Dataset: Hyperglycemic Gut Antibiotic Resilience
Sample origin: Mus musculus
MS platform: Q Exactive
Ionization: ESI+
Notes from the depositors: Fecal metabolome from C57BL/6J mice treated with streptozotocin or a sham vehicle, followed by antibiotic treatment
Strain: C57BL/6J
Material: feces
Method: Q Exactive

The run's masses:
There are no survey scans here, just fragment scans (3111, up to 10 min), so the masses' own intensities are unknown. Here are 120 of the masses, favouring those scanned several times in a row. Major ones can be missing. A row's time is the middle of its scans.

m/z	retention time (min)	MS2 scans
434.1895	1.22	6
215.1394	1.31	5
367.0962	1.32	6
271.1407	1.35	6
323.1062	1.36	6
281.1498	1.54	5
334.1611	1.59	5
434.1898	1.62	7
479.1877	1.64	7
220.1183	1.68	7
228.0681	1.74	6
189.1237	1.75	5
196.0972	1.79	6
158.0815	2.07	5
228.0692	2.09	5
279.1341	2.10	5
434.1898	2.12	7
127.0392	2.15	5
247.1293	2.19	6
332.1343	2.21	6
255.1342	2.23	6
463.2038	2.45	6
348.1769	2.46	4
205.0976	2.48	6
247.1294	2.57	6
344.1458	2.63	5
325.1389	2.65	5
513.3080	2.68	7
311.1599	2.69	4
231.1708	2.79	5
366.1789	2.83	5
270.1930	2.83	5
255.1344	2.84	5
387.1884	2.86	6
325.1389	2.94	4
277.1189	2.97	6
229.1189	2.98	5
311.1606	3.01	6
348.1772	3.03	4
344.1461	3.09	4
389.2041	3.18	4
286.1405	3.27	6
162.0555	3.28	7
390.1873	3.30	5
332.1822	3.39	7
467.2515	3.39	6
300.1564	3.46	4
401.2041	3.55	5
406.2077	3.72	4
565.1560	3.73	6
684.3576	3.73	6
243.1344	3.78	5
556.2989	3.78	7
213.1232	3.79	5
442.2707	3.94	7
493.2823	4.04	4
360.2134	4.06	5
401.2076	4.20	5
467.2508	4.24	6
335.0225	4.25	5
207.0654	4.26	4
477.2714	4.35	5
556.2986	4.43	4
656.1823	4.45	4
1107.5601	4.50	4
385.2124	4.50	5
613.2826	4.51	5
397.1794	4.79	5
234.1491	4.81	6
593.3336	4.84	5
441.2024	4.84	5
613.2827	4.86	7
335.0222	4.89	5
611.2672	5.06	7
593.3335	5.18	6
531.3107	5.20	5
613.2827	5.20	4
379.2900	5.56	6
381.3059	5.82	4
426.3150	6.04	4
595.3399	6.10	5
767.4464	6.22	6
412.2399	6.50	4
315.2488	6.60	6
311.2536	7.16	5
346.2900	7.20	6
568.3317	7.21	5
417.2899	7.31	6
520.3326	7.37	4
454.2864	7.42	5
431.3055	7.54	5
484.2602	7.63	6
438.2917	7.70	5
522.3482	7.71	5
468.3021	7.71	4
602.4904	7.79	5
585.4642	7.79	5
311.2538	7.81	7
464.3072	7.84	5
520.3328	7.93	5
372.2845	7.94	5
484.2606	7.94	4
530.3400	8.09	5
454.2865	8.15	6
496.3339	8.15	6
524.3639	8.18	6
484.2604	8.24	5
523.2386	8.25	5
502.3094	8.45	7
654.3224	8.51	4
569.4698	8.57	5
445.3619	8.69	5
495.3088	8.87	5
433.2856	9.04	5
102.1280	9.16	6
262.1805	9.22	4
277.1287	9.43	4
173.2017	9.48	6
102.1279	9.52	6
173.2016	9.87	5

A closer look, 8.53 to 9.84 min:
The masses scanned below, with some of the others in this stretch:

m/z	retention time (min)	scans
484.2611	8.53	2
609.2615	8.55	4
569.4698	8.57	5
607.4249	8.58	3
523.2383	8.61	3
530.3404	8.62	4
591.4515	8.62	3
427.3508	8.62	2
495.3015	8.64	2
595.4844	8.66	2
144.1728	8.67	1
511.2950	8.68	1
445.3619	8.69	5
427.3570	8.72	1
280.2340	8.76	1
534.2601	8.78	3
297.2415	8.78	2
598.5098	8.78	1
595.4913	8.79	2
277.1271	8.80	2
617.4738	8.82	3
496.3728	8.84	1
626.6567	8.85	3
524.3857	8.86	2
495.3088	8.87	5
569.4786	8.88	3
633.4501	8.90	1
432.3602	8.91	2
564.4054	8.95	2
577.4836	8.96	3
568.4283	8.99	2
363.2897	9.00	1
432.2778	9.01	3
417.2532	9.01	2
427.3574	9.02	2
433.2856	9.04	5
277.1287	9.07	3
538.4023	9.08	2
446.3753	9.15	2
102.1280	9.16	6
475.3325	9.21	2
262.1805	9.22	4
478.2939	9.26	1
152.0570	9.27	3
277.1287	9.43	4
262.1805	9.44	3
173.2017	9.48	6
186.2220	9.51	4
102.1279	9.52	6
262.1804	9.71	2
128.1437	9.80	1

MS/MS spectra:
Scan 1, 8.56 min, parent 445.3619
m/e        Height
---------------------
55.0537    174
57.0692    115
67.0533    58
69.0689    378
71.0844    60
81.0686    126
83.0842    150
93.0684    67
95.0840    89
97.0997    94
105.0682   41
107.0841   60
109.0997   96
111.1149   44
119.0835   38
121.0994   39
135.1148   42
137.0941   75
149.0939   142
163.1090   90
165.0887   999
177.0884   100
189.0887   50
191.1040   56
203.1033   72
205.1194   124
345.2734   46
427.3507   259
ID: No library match. Formula: undetermined. Mass differences fit H2O to 427.3507. Small ions: 57.0692 C4H9+, 55.0537 C4H7+.

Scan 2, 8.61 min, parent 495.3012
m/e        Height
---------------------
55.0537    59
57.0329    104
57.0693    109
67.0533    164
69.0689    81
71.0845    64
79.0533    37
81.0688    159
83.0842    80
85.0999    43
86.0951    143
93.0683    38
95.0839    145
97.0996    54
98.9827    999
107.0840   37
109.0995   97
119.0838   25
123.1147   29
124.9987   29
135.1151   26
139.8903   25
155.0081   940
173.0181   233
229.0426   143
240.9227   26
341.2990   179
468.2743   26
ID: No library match. Formula: undetermined. Small ions: 67.0533 C5H7+, 57.0693 C4H9+, 57.0329 C3H5O+, 55.0537 C4H7+.

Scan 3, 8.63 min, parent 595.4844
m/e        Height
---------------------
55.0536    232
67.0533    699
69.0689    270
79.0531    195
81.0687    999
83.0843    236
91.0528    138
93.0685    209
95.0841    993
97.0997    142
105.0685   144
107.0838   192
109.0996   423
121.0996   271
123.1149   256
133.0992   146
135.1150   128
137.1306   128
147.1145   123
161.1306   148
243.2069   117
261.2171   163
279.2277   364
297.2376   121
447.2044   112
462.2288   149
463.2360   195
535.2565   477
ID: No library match. Formula: undetermined. Small ions: 67.0533 C5H7+, 55.0536 C4H7+.

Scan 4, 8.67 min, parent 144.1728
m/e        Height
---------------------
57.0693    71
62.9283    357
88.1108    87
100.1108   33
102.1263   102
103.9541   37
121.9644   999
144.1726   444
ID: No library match. Formula: undetermined. Mass differences fit C3H6 to 102.1263. Small ions: 57.0693 C4H9+.

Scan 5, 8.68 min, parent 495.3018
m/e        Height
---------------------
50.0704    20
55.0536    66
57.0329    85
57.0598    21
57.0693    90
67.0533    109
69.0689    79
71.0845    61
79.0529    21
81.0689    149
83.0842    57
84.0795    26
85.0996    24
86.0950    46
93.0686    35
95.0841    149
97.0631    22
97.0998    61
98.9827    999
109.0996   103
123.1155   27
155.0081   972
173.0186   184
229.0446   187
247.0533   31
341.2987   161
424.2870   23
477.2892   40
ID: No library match. Formula: undetermined. Small ions: 67.0533 C5H7+, 57.0693 C4H9+, 57.0329 C3H5O+, 55.0536 C4H7+.

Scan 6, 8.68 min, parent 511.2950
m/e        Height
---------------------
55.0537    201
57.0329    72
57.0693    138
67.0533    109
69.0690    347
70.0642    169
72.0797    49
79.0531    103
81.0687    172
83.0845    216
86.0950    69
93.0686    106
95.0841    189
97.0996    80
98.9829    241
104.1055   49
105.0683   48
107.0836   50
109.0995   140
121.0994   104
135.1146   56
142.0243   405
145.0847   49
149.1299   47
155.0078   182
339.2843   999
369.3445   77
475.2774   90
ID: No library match. Formula: undetermined. Small ions: 69.0690 C5H9+, 67.0533 C5H7+, 57.0693 C4H9+, 57.0329 C3H5O+, 55.0537 C4H7+.

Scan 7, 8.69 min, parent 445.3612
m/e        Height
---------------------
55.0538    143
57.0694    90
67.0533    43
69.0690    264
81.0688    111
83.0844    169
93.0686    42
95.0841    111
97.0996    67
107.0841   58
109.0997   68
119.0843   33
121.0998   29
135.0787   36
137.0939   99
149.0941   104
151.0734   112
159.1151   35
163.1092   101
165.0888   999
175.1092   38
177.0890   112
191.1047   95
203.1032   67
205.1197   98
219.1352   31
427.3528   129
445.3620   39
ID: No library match. Formula: undetermined. Small ions: 69.0690 C5H9+, 57.0694 C4H9+, 55.0538 C4H7+.

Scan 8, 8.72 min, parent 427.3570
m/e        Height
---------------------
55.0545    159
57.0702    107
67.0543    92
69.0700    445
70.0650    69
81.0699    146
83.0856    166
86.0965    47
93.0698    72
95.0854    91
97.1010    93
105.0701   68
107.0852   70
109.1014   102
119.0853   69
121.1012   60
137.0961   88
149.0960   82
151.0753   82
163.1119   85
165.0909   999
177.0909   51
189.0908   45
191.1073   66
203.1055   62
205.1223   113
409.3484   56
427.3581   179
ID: Composition C29H47O2+; not identified further.

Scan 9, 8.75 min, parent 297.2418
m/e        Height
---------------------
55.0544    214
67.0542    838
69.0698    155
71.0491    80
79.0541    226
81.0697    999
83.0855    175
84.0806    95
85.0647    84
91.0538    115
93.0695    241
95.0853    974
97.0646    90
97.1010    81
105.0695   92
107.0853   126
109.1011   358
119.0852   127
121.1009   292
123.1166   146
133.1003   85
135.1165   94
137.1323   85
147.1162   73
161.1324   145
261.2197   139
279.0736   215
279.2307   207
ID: A weak lead: FA 18:1;O2, C18H34O4, [M+H-H2O]+.

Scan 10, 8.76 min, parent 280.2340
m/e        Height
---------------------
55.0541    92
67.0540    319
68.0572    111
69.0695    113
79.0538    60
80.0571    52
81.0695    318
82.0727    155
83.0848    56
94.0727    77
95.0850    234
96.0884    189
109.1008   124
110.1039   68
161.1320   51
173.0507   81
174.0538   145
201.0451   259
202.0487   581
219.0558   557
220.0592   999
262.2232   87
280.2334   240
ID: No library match. Formula: undetermined. Small ions: 83.0848 C6H11+, 79.0538 C6H7+, 69.0695 C5H9+, 67.0540 C5H7+, 55.0541 C4H7+.

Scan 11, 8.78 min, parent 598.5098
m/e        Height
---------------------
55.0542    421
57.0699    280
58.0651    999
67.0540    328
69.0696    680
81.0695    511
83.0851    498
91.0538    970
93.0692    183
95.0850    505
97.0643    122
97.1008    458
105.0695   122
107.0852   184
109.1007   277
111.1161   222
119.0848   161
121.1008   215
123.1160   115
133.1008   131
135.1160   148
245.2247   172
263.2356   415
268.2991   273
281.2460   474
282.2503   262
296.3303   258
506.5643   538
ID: Composition C36H69O6+; not identified further. The selected precursor is its M+1 isotope peak.

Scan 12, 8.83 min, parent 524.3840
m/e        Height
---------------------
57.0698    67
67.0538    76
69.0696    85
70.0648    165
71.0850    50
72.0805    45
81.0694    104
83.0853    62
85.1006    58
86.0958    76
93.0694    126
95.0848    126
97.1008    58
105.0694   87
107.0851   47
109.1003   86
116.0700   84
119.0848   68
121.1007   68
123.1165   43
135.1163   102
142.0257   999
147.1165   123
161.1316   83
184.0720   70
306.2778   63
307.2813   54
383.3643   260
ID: Ion formula probably C30H55NO4P+. A better scan would help confirm this.

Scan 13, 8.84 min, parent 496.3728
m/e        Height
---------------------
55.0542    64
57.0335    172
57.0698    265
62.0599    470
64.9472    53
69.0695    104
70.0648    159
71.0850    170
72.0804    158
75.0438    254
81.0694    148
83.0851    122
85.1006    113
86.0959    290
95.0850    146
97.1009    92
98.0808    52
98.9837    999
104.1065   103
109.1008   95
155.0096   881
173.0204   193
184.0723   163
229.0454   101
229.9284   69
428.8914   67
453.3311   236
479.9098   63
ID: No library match. Formula: undetermined. Small ions: 86.0959 C5H12N+, 75.0438 C3H7O2+, 62.0599 C2H8NO+, 57.0698 C4H9+, 57.0335 C3H5O+.

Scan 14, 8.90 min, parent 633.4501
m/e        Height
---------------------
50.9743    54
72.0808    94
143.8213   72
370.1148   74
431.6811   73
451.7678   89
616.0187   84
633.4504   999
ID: Ion formula probably C36H66KO6+. This ion alone may not settle the call.

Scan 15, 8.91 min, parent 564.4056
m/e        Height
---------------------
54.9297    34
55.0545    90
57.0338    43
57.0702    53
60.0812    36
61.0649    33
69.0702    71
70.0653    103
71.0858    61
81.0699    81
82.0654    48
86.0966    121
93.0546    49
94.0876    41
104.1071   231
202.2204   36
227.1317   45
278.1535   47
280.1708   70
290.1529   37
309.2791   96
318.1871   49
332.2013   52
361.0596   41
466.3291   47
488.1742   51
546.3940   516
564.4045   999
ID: Ion formula probably C36H54NO4+. A better scan would help confirm this.

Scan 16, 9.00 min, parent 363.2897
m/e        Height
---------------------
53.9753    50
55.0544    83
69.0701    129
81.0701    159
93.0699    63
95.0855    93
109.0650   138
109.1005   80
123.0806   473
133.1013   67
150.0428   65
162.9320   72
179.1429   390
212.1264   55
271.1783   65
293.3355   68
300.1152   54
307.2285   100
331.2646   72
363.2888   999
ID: Composition C23H39O3+; not identified further.

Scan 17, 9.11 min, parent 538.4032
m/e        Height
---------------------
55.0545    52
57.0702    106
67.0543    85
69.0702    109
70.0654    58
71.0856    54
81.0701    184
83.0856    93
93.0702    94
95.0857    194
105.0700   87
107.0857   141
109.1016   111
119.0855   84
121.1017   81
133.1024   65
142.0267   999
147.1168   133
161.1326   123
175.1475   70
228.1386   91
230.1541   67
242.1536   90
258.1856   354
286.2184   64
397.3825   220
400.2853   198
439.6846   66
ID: C31H57NO4P+; most likely C31H56NO4P as [M+H]+. No structure assigned.
Possible structures (probability):
CCC(CCC(C)C1CCC2C3CC=C4CC(OP(=O)(O)OCCN)CCC4(C)C3CCC12C)C(C)C as [M+H]+ (0.10)
C=COP(=O)(OCC)OC1CCC2(C)C(=CCC3C2CCC2(C)C(C(C)CCCC(C)C)CCC32)C1 as [M+NH4]+ (0.05)
not listed (0.85)

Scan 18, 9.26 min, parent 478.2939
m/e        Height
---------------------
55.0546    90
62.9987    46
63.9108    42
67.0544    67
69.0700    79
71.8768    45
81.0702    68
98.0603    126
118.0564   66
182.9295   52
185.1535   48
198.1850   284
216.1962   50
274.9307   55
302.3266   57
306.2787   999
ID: [M+H]+ of C23H44NO7P; probably GP-NAE 18:2, CCCCCC=CCC=CCCCCCCCC(=O)NCCOP(=O)(O)OCC(O)CO or a near isomer.

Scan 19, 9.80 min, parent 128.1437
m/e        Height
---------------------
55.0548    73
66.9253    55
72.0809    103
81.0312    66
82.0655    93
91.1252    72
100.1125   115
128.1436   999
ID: Composition C8H18N+; not identified further.

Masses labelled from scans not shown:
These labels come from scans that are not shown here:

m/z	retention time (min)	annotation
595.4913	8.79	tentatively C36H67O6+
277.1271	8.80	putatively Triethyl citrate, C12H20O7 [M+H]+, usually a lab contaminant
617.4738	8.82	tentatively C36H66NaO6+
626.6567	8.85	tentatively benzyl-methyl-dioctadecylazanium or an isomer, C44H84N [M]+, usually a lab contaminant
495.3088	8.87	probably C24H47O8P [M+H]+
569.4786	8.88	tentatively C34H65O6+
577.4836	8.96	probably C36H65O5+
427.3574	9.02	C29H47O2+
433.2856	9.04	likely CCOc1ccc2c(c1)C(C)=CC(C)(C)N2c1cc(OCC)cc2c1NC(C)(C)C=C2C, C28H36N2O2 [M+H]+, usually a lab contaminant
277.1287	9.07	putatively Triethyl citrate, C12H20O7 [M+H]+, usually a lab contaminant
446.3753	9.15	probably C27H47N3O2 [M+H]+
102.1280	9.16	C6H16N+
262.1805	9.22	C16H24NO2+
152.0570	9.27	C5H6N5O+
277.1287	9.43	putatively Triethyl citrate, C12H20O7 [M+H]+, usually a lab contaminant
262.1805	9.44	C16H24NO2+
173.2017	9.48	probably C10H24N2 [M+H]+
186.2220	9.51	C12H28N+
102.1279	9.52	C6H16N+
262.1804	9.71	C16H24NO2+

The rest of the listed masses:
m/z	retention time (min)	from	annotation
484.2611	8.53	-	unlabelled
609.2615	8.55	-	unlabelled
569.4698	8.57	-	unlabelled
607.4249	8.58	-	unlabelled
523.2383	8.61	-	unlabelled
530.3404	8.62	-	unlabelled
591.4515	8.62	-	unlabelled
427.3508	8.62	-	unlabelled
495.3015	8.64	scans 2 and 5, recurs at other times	unlabelled (perhaps background, or a peak's tail)
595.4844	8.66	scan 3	unlabelled
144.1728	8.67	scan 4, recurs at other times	unlabelled (perhaps background, or a peak's tail)
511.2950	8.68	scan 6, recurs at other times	unlabelled (perhaps background, or a peak's tail)
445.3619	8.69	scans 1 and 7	unlabelled
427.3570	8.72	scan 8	C29H47O2+
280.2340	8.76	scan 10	unlabelled
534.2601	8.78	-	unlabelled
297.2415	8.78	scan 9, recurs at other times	tentatively FA 18:1;O2, C18H34O4 [M+H-H2O]+ (perhaps background, or a peak's tail)
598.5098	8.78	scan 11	perhaps an isotope peak of C36H69O6+
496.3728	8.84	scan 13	unlabelled
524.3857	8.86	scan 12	tentatively C30H55NO4P+
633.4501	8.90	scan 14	tentatively C36H66KO6+
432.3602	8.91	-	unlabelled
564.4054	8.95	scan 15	tentatively C36H54NO4+
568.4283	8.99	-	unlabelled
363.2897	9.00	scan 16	C23H39O3+
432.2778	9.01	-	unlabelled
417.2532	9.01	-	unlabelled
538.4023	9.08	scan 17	probably C31H56NO4P [M+H]+
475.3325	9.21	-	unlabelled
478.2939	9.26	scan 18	likely GP-NAE 18:2 or an isomer, C23H44NO7P [M+H]+
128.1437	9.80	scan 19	C8H18N+